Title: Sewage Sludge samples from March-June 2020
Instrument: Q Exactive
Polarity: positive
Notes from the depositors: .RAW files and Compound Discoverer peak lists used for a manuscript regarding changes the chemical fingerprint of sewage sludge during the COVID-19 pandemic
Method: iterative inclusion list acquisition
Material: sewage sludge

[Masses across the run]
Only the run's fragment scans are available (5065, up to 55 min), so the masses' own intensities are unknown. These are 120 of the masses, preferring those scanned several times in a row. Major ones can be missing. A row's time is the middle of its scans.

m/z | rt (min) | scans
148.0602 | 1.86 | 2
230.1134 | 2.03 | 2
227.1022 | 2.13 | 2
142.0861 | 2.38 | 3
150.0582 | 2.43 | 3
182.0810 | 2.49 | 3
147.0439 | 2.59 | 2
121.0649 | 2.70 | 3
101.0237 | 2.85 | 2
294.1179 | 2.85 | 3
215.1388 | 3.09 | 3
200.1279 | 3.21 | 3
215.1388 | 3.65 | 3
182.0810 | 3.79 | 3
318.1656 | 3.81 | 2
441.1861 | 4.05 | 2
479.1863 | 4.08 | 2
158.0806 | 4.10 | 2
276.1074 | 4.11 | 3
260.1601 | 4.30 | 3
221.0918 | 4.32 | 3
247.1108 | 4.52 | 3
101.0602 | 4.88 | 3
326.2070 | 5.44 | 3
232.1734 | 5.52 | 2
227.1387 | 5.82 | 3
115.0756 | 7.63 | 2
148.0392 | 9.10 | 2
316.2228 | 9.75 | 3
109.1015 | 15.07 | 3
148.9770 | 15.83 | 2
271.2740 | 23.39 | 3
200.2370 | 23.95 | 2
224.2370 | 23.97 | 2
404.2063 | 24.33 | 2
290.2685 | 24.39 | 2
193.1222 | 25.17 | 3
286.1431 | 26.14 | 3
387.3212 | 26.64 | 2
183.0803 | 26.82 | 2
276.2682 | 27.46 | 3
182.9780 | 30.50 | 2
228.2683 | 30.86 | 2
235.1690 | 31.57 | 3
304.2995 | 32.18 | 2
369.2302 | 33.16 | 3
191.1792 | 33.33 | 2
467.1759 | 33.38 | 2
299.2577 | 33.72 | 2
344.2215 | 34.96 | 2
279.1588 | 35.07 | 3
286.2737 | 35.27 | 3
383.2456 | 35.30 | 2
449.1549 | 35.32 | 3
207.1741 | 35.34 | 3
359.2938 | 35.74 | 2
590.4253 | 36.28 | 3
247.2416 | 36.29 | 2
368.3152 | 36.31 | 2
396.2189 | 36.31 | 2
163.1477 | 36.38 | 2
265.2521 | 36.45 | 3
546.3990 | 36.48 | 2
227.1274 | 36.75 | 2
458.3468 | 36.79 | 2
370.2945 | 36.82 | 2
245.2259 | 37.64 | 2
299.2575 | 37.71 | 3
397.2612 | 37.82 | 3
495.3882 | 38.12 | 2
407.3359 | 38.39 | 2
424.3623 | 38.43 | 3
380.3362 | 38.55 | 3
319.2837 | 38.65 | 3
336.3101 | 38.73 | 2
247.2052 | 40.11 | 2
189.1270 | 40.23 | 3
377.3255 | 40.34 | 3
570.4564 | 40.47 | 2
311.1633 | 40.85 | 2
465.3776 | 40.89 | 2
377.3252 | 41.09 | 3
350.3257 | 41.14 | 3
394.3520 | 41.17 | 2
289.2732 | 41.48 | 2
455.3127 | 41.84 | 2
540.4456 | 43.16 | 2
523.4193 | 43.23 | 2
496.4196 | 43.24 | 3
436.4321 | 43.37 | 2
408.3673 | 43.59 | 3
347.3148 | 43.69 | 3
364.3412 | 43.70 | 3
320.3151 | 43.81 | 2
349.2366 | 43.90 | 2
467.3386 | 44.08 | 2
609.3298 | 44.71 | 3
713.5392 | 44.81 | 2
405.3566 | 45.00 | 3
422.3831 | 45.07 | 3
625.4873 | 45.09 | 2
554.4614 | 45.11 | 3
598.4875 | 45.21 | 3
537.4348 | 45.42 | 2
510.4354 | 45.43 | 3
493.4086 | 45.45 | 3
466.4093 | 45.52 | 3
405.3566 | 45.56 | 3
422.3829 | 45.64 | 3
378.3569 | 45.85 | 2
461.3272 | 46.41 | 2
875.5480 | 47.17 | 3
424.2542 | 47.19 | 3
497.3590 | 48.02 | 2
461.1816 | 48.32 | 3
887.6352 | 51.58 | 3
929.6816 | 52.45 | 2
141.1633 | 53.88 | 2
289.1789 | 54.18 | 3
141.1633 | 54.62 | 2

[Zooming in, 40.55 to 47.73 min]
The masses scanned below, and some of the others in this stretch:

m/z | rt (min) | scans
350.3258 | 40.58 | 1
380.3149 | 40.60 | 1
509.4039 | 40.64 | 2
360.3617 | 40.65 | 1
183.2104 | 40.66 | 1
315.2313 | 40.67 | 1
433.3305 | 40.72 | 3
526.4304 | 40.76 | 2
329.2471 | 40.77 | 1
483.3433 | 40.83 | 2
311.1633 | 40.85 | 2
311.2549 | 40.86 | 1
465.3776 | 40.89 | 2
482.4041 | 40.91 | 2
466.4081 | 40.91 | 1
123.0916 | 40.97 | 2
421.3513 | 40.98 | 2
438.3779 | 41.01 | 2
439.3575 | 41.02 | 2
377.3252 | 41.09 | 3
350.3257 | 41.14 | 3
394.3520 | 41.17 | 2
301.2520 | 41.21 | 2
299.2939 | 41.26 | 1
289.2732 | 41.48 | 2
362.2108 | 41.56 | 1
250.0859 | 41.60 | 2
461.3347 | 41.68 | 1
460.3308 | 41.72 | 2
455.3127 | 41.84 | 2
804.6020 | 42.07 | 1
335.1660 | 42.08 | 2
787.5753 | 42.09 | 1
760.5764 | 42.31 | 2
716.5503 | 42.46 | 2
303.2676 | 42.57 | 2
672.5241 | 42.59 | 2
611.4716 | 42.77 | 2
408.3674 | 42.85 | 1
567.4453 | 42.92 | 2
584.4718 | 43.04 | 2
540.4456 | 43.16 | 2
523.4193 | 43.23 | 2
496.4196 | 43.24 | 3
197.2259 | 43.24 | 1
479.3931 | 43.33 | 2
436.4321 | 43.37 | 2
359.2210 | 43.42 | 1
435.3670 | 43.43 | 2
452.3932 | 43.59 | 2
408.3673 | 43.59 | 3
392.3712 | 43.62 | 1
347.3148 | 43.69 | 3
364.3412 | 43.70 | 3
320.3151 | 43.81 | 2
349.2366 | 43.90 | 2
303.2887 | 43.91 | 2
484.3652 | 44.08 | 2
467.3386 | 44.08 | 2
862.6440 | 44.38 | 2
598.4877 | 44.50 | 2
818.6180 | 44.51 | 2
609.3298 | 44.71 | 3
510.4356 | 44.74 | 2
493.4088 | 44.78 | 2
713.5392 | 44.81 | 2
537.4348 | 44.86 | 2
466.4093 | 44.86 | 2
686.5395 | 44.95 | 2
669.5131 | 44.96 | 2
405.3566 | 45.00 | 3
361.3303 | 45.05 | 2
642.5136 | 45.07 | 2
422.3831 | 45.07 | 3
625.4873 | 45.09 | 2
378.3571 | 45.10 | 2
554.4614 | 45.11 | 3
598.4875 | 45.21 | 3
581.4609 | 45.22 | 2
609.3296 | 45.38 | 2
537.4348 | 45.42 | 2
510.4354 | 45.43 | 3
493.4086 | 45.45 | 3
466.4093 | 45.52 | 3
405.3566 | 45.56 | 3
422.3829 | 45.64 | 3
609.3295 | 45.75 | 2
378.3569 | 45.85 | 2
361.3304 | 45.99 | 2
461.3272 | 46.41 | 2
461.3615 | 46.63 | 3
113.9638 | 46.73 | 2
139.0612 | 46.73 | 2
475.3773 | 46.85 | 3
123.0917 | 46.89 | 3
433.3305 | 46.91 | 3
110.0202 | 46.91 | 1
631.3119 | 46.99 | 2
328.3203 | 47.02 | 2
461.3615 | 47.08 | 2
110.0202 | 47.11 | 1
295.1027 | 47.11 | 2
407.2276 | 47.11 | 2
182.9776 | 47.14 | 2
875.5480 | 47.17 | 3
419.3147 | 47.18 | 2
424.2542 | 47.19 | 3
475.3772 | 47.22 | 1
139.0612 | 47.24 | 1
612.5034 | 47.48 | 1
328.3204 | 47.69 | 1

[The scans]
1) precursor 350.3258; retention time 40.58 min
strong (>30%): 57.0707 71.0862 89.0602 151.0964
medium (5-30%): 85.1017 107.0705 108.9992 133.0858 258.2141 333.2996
[M+NH4]+ of C19H40O4; a weak lead is 2-[2-(2-tridecoxyethoxy)ethoxy]ethanol, CCCCCCCCCCCCCOCCOCCOCCO or something close to it. Estimated probability 0.58. Likely class: Organooxygen compounds.
Annotated peaks:
  57.0707 = C4H9+
  71.0862 = C5H11+
  85.1017 = C6H13+
  107.0705 = C4H11O3+
  151.0964 = C6H15O4+

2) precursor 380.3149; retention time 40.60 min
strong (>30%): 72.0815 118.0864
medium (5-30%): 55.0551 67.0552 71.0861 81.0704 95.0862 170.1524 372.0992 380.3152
Ion C23H42NO3+, likely [M+H]+ of C23H41NO3; structure open. Estimated probability 0.94.
Annotated peaks:
  55.0551 = C4H7+
  67.0552 = C5H7+
  71.0861 = C5H11+
  72.0815 = C4H10N+
  81.0704 = C6H9+
  95.0862 = C7H11+
  118.0864 = C5H12NO2+
  380.3152 = C23H42NO3+ precursor

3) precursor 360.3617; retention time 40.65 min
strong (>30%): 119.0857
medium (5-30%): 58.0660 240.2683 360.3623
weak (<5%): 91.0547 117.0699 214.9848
[M]+ of C25H46N; a weak lead is (4-ethylphenyl)methyl-dimethyl-tetradecylazanium, CCCCCCCCCCCCCC[N+](C)(C)Cc1ccc(CC)cc1 or something close to it. Estimated probability 0.61.
Annotated peaks:
  58.0660 = C3H8N+
  91.0547 = C7H7+
  119.0857 = C9H11+
  240.2683 = C16H34N+
  360.3623 = C25H46N+ precursor

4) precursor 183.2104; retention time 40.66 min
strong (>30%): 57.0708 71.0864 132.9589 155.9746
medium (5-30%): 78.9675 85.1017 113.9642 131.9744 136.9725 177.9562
Ion formula C13H27+; adduct and structure open. Estimated probability 1.00.
Annotated peaks:
  57.0708 = C4H9+
  71.0864 = C5H11+
  85.1017 = C6H13+ (loss of C7H14)

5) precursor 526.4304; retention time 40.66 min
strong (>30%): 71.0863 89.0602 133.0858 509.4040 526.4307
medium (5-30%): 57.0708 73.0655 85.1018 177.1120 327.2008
[M+NH4]+ of C27H56O8; a weak lead is CCCCCCCCCCCCCOCCOCCOCCOCCOCCOCCOCCO or something close to it. Estimated probability 0.68.
Annotated peaks:
  57.0708 = C4H9+
  71.0863 = C5H11+
  73.0655 = C4H9O+
  85.1018 = C6H13+
  526.4307 = C27H60NO8+ precursor

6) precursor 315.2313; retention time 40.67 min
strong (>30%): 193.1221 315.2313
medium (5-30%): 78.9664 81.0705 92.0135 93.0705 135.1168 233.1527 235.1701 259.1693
Ion C21H31O2+, likely [M+H]+ of C21H30O2; structure open. Estimated probability 0.95.
Annotated peaks:
  81.0705 = C6H9+
  93.0705 = C7H9+
  135.1168 = C10H15+
  193.1221 = C12H17O2+
  235.1701 = C15H23O2+ (loss of C6H8)
  259.1693 = C17H23O2+ (loss of C4H8)
  315.2313 = C21H31O2+ precursor

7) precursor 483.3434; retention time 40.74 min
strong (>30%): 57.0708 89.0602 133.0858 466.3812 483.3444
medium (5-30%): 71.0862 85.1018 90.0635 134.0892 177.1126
Ion C29H48NaO4+, likely [M+Na]+ of C29H48O4; structure open. Estimated probability 0.87. Likely class: Benzene and substituted derivatives. This ion alone may not settle the call.
Annotated peaks:
  57.0708 = C4H9+
  71.0862 = C5H11+
  85.1018 = C6H13+
  483.3444 = C29H48NaO4+ precursor

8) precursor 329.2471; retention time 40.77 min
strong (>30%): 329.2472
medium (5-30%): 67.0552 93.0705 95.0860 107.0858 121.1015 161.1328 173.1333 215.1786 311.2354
Ion formula C22H33O2+; adduct and structure open. Estimated probability 1.00.
Annotated peaks:
  67.0552 = C5H7+
  93.0705 = C7H9+
  95.0860 = C7H11+
  107.0858 = C8H11+
  121.1015 = C9H13+
  161.1328 = C12H17+
  173.1333 = C13H17+
  329.2472 = C22H33O2+ precursor

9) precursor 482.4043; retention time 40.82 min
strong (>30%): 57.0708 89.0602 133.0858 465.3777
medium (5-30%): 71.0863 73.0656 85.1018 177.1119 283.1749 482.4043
Ion formula probably C25H56NO7+. This ion alone may not settle the call. Estimated probability 0.76.
Annotated peaks:
  57.0708 = C4H9+
  71.0863 = C5H11+
  73.0656 = C4H9O+
  85.1018 = C6H13+
  482.4043 = C25H56NO7+ precursor

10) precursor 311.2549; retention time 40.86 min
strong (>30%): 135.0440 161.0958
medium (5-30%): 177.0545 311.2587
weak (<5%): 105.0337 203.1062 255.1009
Ion formula C17H36NaO3+; adduct and structure open. This ion alone may not settle the call.

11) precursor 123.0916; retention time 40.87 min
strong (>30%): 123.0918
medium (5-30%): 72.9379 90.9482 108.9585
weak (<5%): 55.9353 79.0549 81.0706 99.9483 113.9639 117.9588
Ion formula probably C7H11N2+. The call may need more than this one scan.

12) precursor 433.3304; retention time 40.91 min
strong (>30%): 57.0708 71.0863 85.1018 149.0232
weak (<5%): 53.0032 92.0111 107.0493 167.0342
Ion C27H45O4+, likely [M+H]+ of C27H44O4; structure open. Estimated probability 0.92.
Annotated peaks:
  57.0708 = C4H9+
  71.0863 = C5H11+
  85.1018 = C6H13+
  149.0232 = C8H5O3+
Candidates for C27H44O4 [M+H]+, with the chance of each:
  14% CC(C)CCCCCCCOC(=O)c1ccccc1C(=O)OCCCCCCC(C)C
  9% 2-O-decyl 1-O-nonyl benzene-1,2-dicarboxylate, CCCCCCCCCCOC(=O)c1ccccc1C(=O)OCCCCCCCCC
  77% none of these

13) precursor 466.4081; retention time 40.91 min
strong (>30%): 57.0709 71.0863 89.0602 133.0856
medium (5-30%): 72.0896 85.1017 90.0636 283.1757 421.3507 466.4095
[M+NH4]+ of C25H52O6; a weak lead is CCCCCCCCCCCCCCCOCCOCCOCCOCCOCCO or something close to it. Estimated probability 0.55.
Annotated peaks:
  57.0709 = C4H9+
  71.0863 = C5H11+
  85.1017 = C6H13+
  466.4095 = C25H56NO6+ precursor

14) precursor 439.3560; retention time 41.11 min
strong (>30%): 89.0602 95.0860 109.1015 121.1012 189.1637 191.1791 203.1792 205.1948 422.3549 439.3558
Ion formula C30H47O2+; adduct and structure open. Estimated probability 1.00.
Annotated peaks:
  95.0860 = C7H11+
  109.1015 = C8H13+
  121.1012 = C9H13+
  189.1637 = C14H21+
  191.1791 = C14H23+
  203.1792 = C15H23+
  205.1948 = C15H25+
  422.3549 = C30H46O+•
  439.3558 = C30H47O2+ precursor

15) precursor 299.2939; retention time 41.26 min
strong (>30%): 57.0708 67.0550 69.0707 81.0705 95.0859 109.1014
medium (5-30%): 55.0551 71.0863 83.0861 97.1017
Ion C19H39O2+, likely [M+H]+ of C19H38O2; structure open. Estimated probability 0.86.
Annotated peaks:
  55.0551 = C4H7+
  57.0708 = C4H9+
  67.0550 = C5H7+
  69.0707 = C5H9+
  71.0863 = C5H11+
  81.0705 = C6H9+
  83.0861 = C6H11+
  95.0859 = C7H11+
  97.1017 = C7H13+
  109.1014 = C8H13+
Candidates for C19H38O2 [M+H]+, with the chance of each:
  7% nonadec-10-ene-1,2-diol, CCCCCCCCC=CCCCCCCCC(O)CO
  5% 10-hydroxynonadecan-2-one, CCCCCCCCCC(O)CCCCCCCC(C)=O
  88% none of these

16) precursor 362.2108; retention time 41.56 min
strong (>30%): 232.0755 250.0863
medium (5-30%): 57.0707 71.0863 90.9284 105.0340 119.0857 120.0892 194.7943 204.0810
C24H27NO2, seen as [M+H]+. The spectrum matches Octocrylene, CCCCC(CC)COC(=O)C(C#N)=C(c1ccccc1)c1ccccc1 (MSI level 2).
Annotated peaks:
  57.0707 = C4H9+ (piece *CCCC)
  71.0863 = C5H11+
  105.0340 = C7H5O+
  204.0810 = C15H10N+ (piece *C(C#N)=C(c1ccccc1)c1ccccc1)
  232.0755 = C16H10NO+ (piece *C(=O)C(C#N)=C(c1ccccc1)c1ccccc1)
  250.0863 = C16H12NO2+ (piece *OC(=O)C(C#N)=C(c1ccccc1)c1ccccc1)

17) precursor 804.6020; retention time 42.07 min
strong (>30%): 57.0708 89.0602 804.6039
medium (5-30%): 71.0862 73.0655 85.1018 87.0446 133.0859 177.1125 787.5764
Ion C40H86NO14+, likely [M+NH4]+ of C40H82O14; structure open. Estimated probability 0.92.
Annotated peaks:
  57.0708 = C4H9+
  71.0862 = C5H11+
  73.0655 = C4H9O+
  85.1018 = C6H13+
  87.0446 = C4H7O2+
  89.0602 = C4H9O2+
  133.0859 = C6H13O3+
  177.1125 = C8H17O4+
  804.6039 = C40H86NO14+ precursor
Candidates for C40H82O14 [M+NH4]+, with the chance of each:
  51% CCCCCCCCCCCCCCOCCOCCOCCOCCOCCOCCOCCOCCOCCOCCOCCOCCOCCO
  49% none of these

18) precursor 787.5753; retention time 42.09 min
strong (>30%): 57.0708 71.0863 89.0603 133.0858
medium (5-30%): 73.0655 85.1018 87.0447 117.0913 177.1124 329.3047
Comes out with scan 17, and the two masses fit one molecule, C40H82O14, as [M+NH4]+ there and [M+H]+ here. [M+H]+ of C40H82O14; a weak lead is CCCCCCCCCCCCCCOCCOCCOCCOCCOCCOCCOCCOCCOCCOCCOCCOCCOCCO or something close to it. Estimated probability 0.52.
Annotated peaks:
  57.0708 = C4H9+
  71.0863 = C5H11+
  73.0655 = C4H9O+
  85.1018 = C6H13+
  87.0447 = C4H7O2+
  89.0603 = C4H9O2+
  117.0913 = C6H13O2+
  133.0858 = C6H13O3+
  177.1124 = C8H17O4+
Candidates for C40H82O14 [M+H]+, with the chance of each:
  41% CCCCCCCCCCCCCCOCCOCCOCCOCCOCCOCCOCCOCCOCCOCCOCCOCCOCCO
  59% none of these

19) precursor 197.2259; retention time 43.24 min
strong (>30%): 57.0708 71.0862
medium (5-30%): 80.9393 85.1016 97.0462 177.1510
Ion formula C14H29+; adduct and structure open. Estimated probability 0.99.
Annotated peaks:
  57.0708 = C4H9+
  71.0862 = C5H11+
  85.1016 = C6H13+
Candidates for C14H30O [M+H-H2O]+, with the chance of each:
  25% tetradecan-1-ol, CCCCCCCCCCCCCCO
  75% none of these

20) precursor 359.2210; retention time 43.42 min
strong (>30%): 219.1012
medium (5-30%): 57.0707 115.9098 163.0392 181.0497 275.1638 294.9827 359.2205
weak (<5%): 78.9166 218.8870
Ion formula C22H31O4+; adduct and structure open. Estimated probability 1.00.
Annotated peaks:
  57.0707 = C4H9+
  163.0392 = C9H7O3+
  181.0497 = C9H9O4+
  219.1012 = C13H15O3+
  359.2205 = C22H31O4+ precursor

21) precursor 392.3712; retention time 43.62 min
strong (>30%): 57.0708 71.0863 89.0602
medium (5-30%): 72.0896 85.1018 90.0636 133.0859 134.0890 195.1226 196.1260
[M+NH4]+ of C22H46O4; a weak lead is 2-[2-(2-hexadecoxyethoxy)ethoxy]ethanol, CCCCCCCCCCCCCCCCOCCOCCOCCO or something close to it. Estimated probability 0.58.
Annotated peaks:
  57.0708 = C4H9+
  71.0863 = C5H11+
  85.1018 = C6H13+

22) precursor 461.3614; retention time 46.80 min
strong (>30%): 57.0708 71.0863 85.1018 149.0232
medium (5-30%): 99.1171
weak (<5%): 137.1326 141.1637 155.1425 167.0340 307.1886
[M+H]+ of C29H48O4; a weak lead is CC(C)CCCCCCCCOC(=O)c1ccccc1C(=O)OCCCCCCCC(C)C or something close to it. Estimated probability 0.51. Likely class: Benzene and substituted derivatives.
Annotated peaks:
  57.0708 = C4H9+
  71.0863 = C5H11+
  85.1018 = C6H13+
  99.1171 = C7H15+
  149.0232 = C8H5O3+
  167.0340 = C8H7O4+
Candidates for C29H48O4 [M+H]+, with the chance of each:
  16% CC(C)CCCCCCCCOC(=O)c1ccccc1C(=O)OCCCCCCCC(C)C
  8% 1-O-decyl 2-O-undecyl benzene-1,2-dicarboxylate, CCCCCCCCCCCOC(=O)c1ccccc1C(=O)OCCCCCCCCCC
  5% CC(C)CCCCCCCCCCOC(=O)c1ccccc1C(=O)OCCCCCC(C)C
  4% 1-O-decyl 2-O-(9-methyldecyl) benzene-1,2-dicarboxylate, CCCCCCCCCCOC(=O)c1ccccc1C(=O)OCCCCCCCCC(C)C
  3% 2-O-(8-methylnonyl) 1-O-undecyl benzene-1,2-dicarboxylate, CCCCCCCCCCCOC(=O)c1ccccc1C(=O)OCCCCCCCC(C)C
  64% none of these

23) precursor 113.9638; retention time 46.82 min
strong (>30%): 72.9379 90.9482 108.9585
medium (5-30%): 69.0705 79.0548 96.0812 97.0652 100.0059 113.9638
Probably not a sample metabolite as such: iron adduct ion, FeC2H4NO+. Estimated probability 0.97.

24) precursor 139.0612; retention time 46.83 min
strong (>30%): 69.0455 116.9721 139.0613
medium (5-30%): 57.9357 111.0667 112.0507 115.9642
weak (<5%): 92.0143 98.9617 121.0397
Neutral losses: CO to 111.0667. Low-mass fragments fit 112.0507 C4H6N3O+, 111.0667 C4H7N4+.

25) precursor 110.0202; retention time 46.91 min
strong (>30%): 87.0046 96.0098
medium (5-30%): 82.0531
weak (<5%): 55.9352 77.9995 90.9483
Likely inorganic or metal-containing ion. Estimated probability 0.92.

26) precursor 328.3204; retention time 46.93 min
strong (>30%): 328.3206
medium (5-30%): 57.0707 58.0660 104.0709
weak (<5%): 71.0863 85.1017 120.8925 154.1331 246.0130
Likely carboxymethyl-hexadecyl-dimethylazanium, CCCCCCCCCCCCCCCC[N+](C)(C)CC(=O)[O-] or a close isomer (C20H41NO2, [M+H]+). Estimated probability 0.81. Likely class: Carboxylic acids and derivatives.
Annotated peaks:
  57.0707 = C4H9+
  58.0660 = C3H8N+
  71.0863 = C5H11+
  85.1017 = C6H13+
  104.0709 = C4H10NO2+
  328.3206 = C20H42NO2+ precursor

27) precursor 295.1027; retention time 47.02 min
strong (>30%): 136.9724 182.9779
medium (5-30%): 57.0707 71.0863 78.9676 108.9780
Ion C12H23O4S2+, likely [M+H]+ of C12H22O4S2; structure open. Estimated probability 0.81. Likely class: Carboxylic acids and derivatives.
Annotated peaks:
  57.0707 = C4H9+
  71.0863 = C5H11+
  78.9676 = CH3S2+
  108.9780 = C2H5OS2+
  136.9724 = C3H5O2S2+
  182.9779 = C4H7O4S2+

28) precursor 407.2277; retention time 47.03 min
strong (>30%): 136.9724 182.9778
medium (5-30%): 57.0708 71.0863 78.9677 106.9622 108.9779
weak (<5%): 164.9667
Ion C20H39O4S2+, likely [M+H]+ of C20H38O4S2; structure open. Estimated probability 0.90.
Annotated peaks:
  57.0708 = C4H9+
  71.0863 = C5H11+
  78.9677 = CH3S2+
  106.9622 = C2H3OS2+
  108.9779 = C2H5OS2+
  136.9724 = C3H5O2S2+
  182.9778 = C4H7O4S2+
Candidates for C20H38O4S2 [M+H]+, with the chance of each:
  40% CCCCC(CC)COC(=O)CSSCC(=O)OCC(CC)CCCC
  6% CC(C)CCCCCOC(=O)CSSCC(=O)OCCCCCC(C)C
  4% octyl 2-[(2-octoxy-2-oxoethyl)disulfanyl]acetate, CCCCCCCCOC(=O)CSSCC(=O)OCCCCCCCC
  50% none of these

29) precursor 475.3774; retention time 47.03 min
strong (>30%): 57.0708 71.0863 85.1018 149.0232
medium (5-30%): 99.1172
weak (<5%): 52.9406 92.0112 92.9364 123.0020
Ion C30H51O4+, likely [M+H]+ of C30H50O4; structure open. Estimated probability 0.88.
Annotated peaks:
  57.0708 = C4H9+
  71.0863 = C5H11+
  85.1018 = C6H13+
  99.1172 = C7H15+
  149.0232 = C8H5O3+
Candidates for C30H50O4 [M+H]+, with the chance of each:
  15% bis(9-methyldecyl) benzene-1,2-dicarboxylate, CC(C)CCCCCCCCOC(=O)c1ccccc1C(=O)OCCCCCCCCC(C)C
  7% Diundecyl phthalate, CCCCCCCCCCCOC(=O)c1ccccc1C(=O)OCCCCCCCCCCC
  5% bis(3,7,7-trimethyloctyl) benzene-1,2-dicarboxylate, CC(CCCC(C)(C)C)CCOC(=O)c1ccccc1C(=O)OCCC(C)CCCC(C)(C)C
  73% none of these

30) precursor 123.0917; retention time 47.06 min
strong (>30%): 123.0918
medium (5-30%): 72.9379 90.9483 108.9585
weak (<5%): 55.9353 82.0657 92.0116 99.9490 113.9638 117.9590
Ion formula probably C7H11N2+. The call may need more than this one scan.

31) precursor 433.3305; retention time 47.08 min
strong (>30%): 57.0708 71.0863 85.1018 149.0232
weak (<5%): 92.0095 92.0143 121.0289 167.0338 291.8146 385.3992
Ion C27H45O4+, likely [M+H]+ of C27H44O4; structure open. Estimated probability 0.92.
Annotated peaks:
  57.0708 = C4H9+
  71.0863 = C5H11+
  85.1018 = C6H13+
  149.0232 = C8H5O3+
Candidates for C27H44O4 [M+H]+, with the chance of each:
  14% CC(C)CCCCCCCOC(=O)c1ccccc1C(=O)OCCCCCCC(C)C
  9% 2-O-decyl 1-O-nonyl benzene-1,2-dicarboxylate, CCCCCCCCCCOC(=O)c1ccccc1C(=O)OCCCCCCCCC
  77% none of these

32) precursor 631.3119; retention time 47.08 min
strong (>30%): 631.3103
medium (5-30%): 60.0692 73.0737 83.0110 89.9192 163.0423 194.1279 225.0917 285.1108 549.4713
Formula candidates: C29H52NaO11S+ 0.28.

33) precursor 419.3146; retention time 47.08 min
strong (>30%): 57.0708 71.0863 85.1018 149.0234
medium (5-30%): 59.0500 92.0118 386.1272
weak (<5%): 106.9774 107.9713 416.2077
Low-mass fragments fit 149.0234 C8H5O3+, 85.1018 C6H13+. Possible markers: 149.0234 (phthalate).

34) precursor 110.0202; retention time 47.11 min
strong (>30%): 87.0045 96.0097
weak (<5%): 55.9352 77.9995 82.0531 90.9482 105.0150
Likely inorganic or metal-containing ion. Estimated probability 0.92.

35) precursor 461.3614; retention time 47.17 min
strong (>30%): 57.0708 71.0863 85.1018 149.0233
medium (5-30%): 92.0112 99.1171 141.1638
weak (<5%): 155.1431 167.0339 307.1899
[M+H]+ of C29H48O4; a weak lead is CC(C)CCCCCCCCOC(=O)c1ccccc1C(=O)OCCCCCCCC(C)C or something close to it. Estimated probability 0.51.
Annotated peaks:
  57.0708 = C4H9+
  71.0863 = C5H11+
  85.1018 = C6H13+
  99.1171 = C7H15+
  141.1638 = C10H21+
  149.0233 = C8H5O3+
  167.0339 = C8H7O4+
Candidates for C29H48O4 [M+H]+, with the chance of each:
  16% CC(C)CCCCCCCCOC(=O)c1ccccc1C(=O)OCCCCCCCC(C)C
  8% 1-O-decyl 2-O-undecyl benzene-1,2-dicarboxylate, CCCCCCCCCCCOC(=O)c1ccccc1C(=O)OCCCCCCCCCC
  5% CC(C)CCCCCCCCCCOC(=O)c1ccccc1C(=O)OCCCCCC(C)C
  4% 1-O-decyl 2-O-(9-methyldecyl) benzene-1,2-dicarboxylate, CCCCCCCCCCOC(=O)c1ccccc1C(=O)OCCCCCCCCC(C)C
  3% 2-O-(8-methylnonyl) 1-O-undecyl benzene-1,2-dicarboxylate, CCCCCCCCCCCOC(=O)c1ccccc1C(=O)OCCCCCCCC(C)C
  64% none of these

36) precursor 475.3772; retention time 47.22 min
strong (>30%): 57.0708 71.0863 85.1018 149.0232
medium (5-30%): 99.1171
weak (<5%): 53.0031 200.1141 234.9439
Ion C30H51O4+, likely [M+H]+ of C30H50O4; structure open. Estimated probability 0.88.
Annotated peaks:
  57.0708 = C4H9+
  71.0863 = C5H11+
  85.1018 = C6H13+
  99.1171 = C7H15+
  149.0232 = C8H5O3+
Candidates for C30H50O4 [M+H]+, with the chance of each:
  15% bis(9-methyldecyl) benzene-1,2-dicarboxylate, CC(C)CCCCCCCCOC(=O)c1ccccc1C(=O)OCCCCCCCCC(C)C
  7% Diundecyl phthalate, CCCCCCCCCCCOC(=O)c1ccccc1C(=O)OCCCCCCCCCCC
  5% bis(3,7,7-trimethyloctyl) benzene-1,2-dicarboxylate, CC(CCCC(C)(C)C)CCOC(=O)c1ccccc1C(=O)OCCC(C)CCCC(C)(C)C
  73% none of these

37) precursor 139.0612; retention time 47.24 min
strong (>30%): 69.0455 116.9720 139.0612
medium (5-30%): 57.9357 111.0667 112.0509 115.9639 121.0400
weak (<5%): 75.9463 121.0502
Neutral losses: CO to 111.0667. Low-mass fragments fit 121.0502 C4H9O4+, 112.0509 C4H6N3O+, 111.0667 C4H7N4+.

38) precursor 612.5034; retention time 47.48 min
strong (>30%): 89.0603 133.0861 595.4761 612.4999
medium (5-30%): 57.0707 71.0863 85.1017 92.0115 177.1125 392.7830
Ion C32H70NO9+, likely [M+NH4]+ of C32H66O9; structure open. Estimated probability 0.94.
Annotated peaks:
  57.0707 = C4H9+
  71.0863 = C5H11+
  85.1017 = C6H13+
  612.4999 = C32H70NO9+ precursor
Candidates for C32H66O9 [M+NH4]+, with the chance of each:
  49% CCCCCCCCCCCCCCCCOCCOCCOCCOCCOCCOCCOCCOCCO
  51% none of these

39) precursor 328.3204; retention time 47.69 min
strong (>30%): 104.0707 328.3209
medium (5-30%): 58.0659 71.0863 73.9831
Ion formula C20H42NO2+; adduct and structure open. Estimated probability 1.00.
Annotated peaks:
  58.0659 = C3H8N+
  71.0863 = C5H11+
  104.0707 = C4H10NO2+
  328.3209 = C20H42NO2+ precursor

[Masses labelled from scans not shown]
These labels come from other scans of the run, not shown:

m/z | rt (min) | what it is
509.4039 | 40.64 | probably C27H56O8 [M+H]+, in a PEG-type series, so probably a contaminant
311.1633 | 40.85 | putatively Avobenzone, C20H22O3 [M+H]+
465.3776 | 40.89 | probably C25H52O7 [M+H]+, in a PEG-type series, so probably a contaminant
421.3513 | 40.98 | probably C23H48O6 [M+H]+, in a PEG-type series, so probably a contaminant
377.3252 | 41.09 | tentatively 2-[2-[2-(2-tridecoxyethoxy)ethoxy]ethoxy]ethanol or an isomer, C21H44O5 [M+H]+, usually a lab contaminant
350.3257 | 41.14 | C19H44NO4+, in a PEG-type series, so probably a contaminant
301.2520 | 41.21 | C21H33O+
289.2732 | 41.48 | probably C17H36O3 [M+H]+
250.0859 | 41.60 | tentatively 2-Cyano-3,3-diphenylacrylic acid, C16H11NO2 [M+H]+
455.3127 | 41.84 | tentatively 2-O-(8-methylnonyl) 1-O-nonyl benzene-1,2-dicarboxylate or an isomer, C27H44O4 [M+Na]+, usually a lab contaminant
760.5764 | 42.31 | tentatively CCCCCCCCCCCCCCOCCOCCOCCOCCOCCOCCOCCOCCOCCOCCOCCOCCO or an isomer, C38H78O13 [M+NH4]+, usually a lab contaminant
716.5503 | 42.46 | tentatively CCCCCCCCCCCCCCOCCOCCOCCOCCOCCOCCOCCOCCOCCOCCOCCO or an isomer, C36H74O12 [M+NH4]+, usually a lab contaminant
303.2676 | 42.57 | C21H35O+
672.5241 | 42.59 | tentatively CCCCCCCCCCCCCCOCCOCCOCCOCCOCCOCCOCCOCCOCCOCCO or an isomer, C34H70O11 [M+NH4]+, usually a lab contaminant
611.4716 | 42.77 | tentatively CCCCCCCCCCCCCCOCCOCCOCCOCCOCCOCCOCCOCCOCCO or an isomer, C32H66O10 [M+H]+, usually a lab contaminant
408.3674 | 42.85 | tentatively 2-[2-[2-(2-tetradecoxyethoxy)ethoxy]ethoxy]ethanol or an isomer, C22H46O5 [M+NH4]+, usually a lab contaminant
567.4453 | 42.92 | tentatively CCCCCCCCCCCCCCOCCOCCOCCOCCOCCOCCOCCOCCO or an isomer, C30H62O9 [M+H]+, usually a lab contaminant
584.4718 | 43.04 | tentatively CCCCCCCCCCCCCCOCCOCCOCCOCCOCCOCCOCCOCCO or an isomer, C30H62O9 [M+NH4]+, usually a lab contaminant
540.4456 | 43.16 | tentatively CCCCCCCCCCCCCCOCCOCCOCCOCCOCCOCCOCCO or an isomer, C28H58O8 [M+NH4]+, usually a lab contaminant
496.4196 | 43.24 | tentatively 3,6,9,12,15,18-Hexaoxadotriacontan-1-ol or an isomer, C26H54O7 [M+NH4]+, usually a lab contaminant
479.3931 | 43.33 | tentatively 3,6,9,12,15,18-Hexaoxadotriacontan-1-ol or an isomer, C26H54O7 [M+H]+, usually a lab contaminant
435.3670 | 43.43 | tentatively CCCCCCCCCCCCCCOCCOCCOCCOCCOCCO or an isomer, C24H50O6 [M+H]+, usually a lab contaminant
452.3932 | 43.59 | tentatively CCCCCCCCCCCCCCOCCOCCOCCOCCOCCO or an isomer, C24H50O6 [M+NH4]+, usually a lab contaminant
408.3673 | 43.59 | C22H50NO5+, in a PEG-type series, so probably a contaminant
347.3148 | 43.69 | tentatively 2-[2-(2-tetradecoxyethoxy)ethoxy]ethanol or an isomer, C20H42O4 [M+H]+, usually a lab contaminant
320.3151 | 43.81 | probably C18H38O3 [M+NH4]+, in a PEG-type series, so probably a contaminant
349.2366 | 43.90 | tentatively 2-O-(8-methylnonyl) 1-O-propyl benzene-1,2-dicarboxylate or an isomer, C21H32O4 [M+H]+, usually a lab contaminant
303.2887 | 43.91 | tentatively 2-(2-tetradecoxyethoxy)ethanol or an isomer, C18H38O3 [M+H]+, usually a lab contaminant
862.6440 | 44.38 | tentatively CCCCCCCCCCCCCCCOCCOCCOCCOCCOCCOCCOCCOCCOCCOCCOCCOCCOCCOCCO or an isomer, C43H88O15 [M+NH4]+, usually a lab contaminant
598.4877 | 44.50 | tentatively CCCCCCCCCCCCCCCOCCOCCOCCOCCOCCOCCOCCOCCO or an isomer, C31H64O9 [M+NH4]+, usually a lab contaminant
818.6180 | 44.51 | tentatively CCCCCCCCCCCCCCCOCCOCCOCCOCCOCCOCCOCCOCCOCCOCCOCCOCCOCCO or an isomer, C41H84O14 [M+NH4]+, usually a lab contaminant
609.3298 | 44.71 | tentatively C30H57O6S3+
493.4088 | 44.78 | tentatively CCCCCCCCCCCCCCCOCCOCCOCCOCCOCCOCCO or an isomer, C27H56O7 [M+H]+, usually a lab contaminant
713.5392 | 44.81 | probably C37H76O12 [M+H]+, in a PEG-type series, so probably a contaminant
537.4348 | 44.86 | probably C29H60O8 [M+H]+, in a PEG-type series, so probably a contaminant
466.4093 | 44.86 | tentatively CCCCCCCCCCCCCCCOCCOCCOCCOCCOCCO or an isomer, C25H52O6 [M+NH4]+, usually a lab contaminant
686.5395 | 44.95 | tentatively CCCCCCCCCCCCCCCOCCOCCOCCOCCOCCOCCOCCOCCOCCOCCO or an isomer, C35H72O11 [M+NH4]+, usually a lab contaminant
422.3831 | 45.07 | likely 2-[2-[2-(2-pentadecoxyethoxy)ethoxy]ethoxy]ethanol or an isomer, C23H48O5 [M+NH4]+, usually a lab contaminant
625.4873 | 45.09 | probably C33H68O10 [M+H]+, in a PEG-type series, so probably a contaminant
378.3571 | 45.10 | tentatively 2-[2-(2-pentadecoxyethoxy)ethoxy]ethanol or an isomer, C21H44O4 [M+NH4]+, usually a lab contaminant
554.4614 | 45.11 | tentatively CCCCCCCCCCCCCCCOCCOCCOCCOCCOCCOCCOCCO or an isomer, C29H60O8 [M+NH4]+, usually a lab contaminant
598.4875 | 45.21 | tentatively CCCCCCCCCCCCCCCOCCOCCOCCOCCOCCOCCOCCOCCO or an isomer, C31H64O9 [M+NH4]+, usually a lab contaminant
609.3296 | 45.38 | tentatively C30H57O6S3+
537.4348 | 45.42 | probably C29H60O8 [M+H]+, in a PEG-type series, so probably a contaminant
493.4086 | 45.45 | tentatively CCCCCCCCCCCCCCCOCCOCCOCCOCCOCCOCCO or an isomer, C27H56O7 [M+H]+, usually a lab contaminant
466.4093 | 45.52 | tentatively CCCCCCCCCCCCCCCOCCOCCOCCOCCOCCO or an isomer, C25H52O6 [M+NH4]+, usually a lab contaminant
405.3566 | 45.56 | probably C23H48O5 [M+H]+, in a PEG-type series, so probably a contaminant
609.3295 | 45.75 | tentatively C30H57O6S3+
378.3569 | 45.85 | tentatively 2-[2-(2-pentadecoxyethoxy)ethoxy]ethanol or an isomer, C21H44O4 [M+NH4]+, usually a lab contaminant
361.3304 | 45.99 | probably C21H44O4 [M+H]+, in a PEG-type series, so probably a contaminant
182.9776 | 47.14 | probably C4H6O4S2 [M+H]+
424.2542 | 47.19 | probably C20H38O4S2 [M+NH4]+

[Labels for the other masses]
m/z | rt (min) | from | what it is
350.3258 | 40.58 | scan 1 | tentatively 2-[2-(2-tridecoxyethoxy)ethoxy]ethanol or an isomer, C19H40O4 [M+NH4]+, usually a lab contaminant
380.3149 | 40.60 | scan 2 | probably C23H41NO3 [M+H]+
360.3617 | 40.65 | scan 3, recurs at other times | tentatively (4-ethylphenyl)methyl-dimethyl-tetradecylazanium or an isomer, C25H46N [M]+, usually a lab contaminant (perhaps background, or a peak's tail)
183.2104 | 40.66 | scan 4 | C13H27+
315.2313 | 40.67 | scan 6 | probably C21H30O2 [M+H]+
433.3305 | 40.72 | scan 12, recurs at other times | probably C27H44O4 [M+H]+ (perhaps background, or a peak's tail)
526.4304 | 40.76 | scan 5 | tentatively CCCCCCCCCCCCCOCCOCCOCCOCCOCCOCCOCCO or an isomer, C27H56O8 [M+NH4]+, usually a lab contaminant
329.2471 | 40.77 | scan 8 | C22H33O2+
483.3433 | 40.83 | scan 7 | probably C29H48O4 [M+Na]+
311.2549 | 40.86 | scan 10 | probably C17H36NaO3+
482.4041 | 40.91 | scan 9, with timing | probably [M+NH4]+ of the molecule that gives 465.3776 (C25H52O7), in a PEG-type series, so probably a contaminant
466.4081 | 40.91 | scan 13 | tentatively CCCCCCCCCCCCCCCOCCOCCOCCOCCOCCO or an isomer, C25H52O6 [M+NH4]+, usually a lab contaminant
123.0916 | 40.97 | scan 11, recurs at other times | tentatively C7H11N2+ (perhaps background, or a peak's tail)
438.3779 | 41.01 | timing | probably [M+NH4]+ of the molecule that gives 421.3513 (C23H48O6), in a PEG-type series, so probably a contaminant
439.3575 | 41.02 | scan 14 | C30H47O2+
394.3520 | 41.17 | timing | probably [M+NH4]+ of the molecule that gives 377.3252 (C21H44O5), usually a lab contaminant
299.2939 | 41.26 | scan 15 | probably C19H38O2 [M+H]+
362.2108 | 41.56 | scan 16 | putatively Octocrylene, C24H27NO2 [M+H]+, usually a lab contaminant
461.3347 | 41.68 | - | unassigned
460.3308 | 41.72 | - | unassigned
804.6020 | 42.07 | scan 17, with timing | probably [M+NH4]+ of the molecule that gives 787.5753 (C40H82O14), usually a lab contaminant
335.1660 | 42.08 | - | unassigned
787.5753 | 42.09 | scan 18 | tentatively CCCCCCCCCCCCCCOCCOCCOCCOCCOCCOCCOCCOCCOCCOCCOCCOCCOCCO or an isomer, C40H82O14 [M+H]+, usually a lab contaminant
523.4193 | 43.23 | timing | probably [M+H]+ of the molecule that gives 540.4456 (tentatively CCCCCCCCCCCCCCOCCOCCOCCOCCOCCOCCOCCO or an isomer), usually a lab contaminant
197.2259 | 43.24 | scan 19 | C14H29+
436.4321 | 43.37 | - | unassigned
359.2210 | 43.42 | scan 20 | C22H31O4+
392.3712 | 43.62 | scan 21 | tentatively 2-[2-(2-hexadecoxyethoxy)ethoxy]ethanol or an isomer, C22H46O4 [M+NH4]+, usually a lab contaminant
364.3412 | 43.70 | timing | probably [M+NH4]+ of the molecule that gives 347.3148 (tentatively 2-[2-(2-tetradecoxyethoxy)ethoxy]ethanol or an isomer), usually a lab contaminant
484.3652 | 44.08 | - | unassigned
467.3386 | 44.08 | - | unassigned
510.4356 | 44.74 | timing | probably [M+NH4]+ of the molecule that gives 493.4088 (tentatively CCCCCCCCCCCCCCCOCCOCCOCCOCCOCCOCCO or an isomer), usually a lab contaminant
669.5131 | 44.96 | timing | probably [M+H]+ of the molecule that gives 686.5395 (C35H72O11), usually a lab contaminant
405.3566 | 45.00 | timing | probably [M+H]+ of the molecule that gives 422.3831 (C23H48O5), usually a lab contaminant
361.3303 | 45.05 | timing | probably [M+H]+ of the molecule that gives 378.3571 (tentatively 2-[2-(2-pentadecoxyethoxy)ethoxy]ethanol or an isomer), usually a lab contaminant
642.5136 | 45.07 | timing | probably [M+NH4]+ of the molecule that gives 625.4873 (C33H68O10), in a PEG-type series, so probably a contaminant
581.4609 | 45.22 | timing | probably [M+H]+ of the molecule that gives 598.4875 (tentatively CCCCCCCCCCCCCCCOCCOCCOCCOCCOCCOCCOCCOCCO or an isomer), usually a lab contaminant
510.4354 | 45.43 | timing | probably [M+NH4]+ of the molecule that gives 493.4086 (tentatively CCCCCCCCCCCCCCCOCCOCCOCCOCCOCCOCCO or an isomer), usually a lab contaminant
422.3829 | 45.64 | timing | probably [M+NH4]+ of the molecule that gives 405.3566 (C23H48O5), in a PEG-type series, so probably a contaminant
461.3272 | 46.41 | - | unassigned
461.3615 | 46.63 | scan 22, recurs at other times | tentatively CC(C)CCCCCCCCOC(=O)c1ccccc1C(=O)OCCCCCCCC(C)C or an isomer, C29H48O4 [M+H]+, usually a lab contaminant (perhaps background, or a peak's tail)
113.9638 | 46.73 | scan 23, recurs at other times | probably an iron adduct ion (perhaps background, or a peak's tail)
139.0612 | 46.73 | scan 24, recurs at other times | unassigned (perhaps background, or a peak's tail)
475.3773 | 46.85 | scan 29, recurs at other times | probably C30H50O4 [M+H]+ (perhaps background, or a peak's tail)
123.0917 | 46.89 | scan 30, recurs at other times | tentatively C7H11N2+ (perhaps background, or a peak's tail)
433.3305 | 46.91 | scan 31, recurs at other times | probably C27H44O4 [M+H]+ (perhaps background, or a peak's tail)
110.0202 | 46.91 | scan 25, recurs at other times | probably an inorganic or metal-containing ion (perhaps background, or a peak's tail)
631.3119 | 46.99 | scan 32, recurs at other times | unassigned (perhaps background, or a peak's tail)
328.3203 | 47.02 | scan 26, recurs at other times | likely carboxymethyl-hexadecyl-dimethylazanium or an isomer, C20H41NO2 [M+H]+, usually a lab contaminant (perhaps background, or a peak's tail)
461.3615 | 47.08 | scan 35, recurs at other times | tentatively CC(C)CCCCCCCCOC(=O)c1ccccc1C(=O)OCCCCCCCC(C)C or an isomer, C29H48O4 [M+H]+, usually a lab contaminant (perhaps background, or a peak's tail)
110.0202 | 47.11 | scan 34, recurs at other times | probably an inorganic or metal-containing ion (perhaps background, or a peak's tail)
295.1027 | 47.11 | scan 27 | probably C12H22O4S2 [M+H]+
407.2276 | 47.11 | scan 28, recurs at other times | probably C20H38O4S2 [M+H]+ (perhaps background, or a peak's tail)
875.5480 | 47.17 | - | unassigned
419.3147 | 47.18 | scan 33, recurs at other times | unassigned (perhaps background, or a peak's tail)
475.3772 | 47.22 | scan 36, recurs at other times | probably C30H50O4 [M+H]+ (perhaps background, or a peak's tail)
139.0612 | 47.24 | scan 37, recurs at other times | unassigned (perhaps background, or a peak's tail)
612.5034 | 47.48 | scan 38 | probably C32H66O9 [M+NH4]+, in a PEG-type series, so probably a contaminant
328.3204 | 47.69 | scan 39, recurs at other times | C20H42NO2+ (perhaps background, or a peak's tail)

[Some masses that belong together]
- At 40.89 min, 2 masses probably come from one molecule, C25H52O7, in a PEG-type series, so probably a contaminant: 465.3776 [M+H]+ and 482.4041 [M+NH4]+.
- At 40.98 min, 2 masses probably come from one molecule, C23H48O6, in a PEG-type series, so probably a contaminant: 421.3513 [M+H]+ and 438.3779 [M+NH4]+.
- At 41.09 min, 2 masses probably come from one molecule, tentatively 2-[2-[2-(2-tridecoxyethoxy)ethoxy]ethoxy]ethanol or an isomer (C21H44O5), usually a lab contaminant: 377.3252 [M+H]+ and 394.3520 [M+NH4]+.
- At 42.09 min, 2 masses probably come from one molecule, tentatively CCCCCCCCCCCCCCOCCOCCOCCOCCOCCOCCOCCOCCOCCOCCOCCOCCOCCO or an isomer (C40H82O14), usually a lab contaminant: 787.5753 [M+H]+ and 804.6020 [M+NH4]+.
- At 43.16 min, 2 masses probably come from one molecule, tentatively CCCCCCCCCCCCCCOCCOCCOCCOCCOCCOCCOCCO or an isomer (C28H58O8), usually a lab contaminant: 540.4456 [M+NH4]+ and 523.4193 [M+H]+.
- At 43.69 min, 2 masses probably come from one molecule, tentatively 2-[2-(2-tetradecoxyethoxy)ethoxy]ethanol or an isomer (C20H42O4), usually a lab contaminant: 347.3148 [M+H]+ and 364.3412 [M+NH4]+.
- At 44.78 min, 2 masses probably come from one molecule, tentatively CCCCCCCCCCCCCCCOCCOCCOCCOCCOCCOCCO or an isomer (C27H56O7), usually a lab contaminant: 493.4088 [M+H]+ and 510.4356 [M+NH4]+.
- At 44.95 min, 2 masses probably come from one molecule, tentatively CCCCCCCCCCCCCCCOCCOCCOCCOCCOCCOCCOCCOCCOCCOCCO or an isomer (C35H72O11), usually a lab contaminant: 686.5395 [M+NH4]+ and 669.5131 [M+H]+.
- At 45.07 min, 2 masses probably come from one molecule, likely 2-[2-[2-(2-pentadecoxyethoxy)ethoxy]ethoxy]ethanol or an isomer (C23H48O5), usually a lab contaminant: 422.3831 [M+NH4]+ and 405.3566 [M+H]+.
- At 45.09 min, 2 masses probably come from one molecule, C33H68O10, in a PEG-type series, so probably a contaminant: 625.4873 [M+H]+ and 642.5136 [M+NH4]+.
- At 45.10 min, 2 masses probably come from one molecule, tentatively 2-[2-(2-pentadecoxyethoxy)ethoxy]ethanol or an isomer (C21H44O4), usually a lab contaminant: 378.3571 [M+NH4]+ and 361.3303 [M+H]+.
- At 45.21 min, 2 masses probably come from one molecule, tentatively CCCCCCCCCCCCCCCOCCOCCOCCOCCOCCOCCOCCOCCO or an isomer (C31H64O9), usually a lab contaminant: 598.4875 [M+NH4]+ and 581.4609 [M+H]+.
- At 45.45 min, 2 masses probably come from one molecule, tentatively CCCCCCCCCCCCCCCOCCOCCOCCOCCOCCOCCO or an isomer (C27H56O7), usually a lab contaminant: 493.4086 [M+H]+ and 510.4354 [M+NH4]+.
- At 45.56 min, 2 masses probably come from one molecule, C23H48O5, in a PEG-type series, so probably a contaminant: 405.3566 [M+H]+ and 422.3829 [M+NH4]+.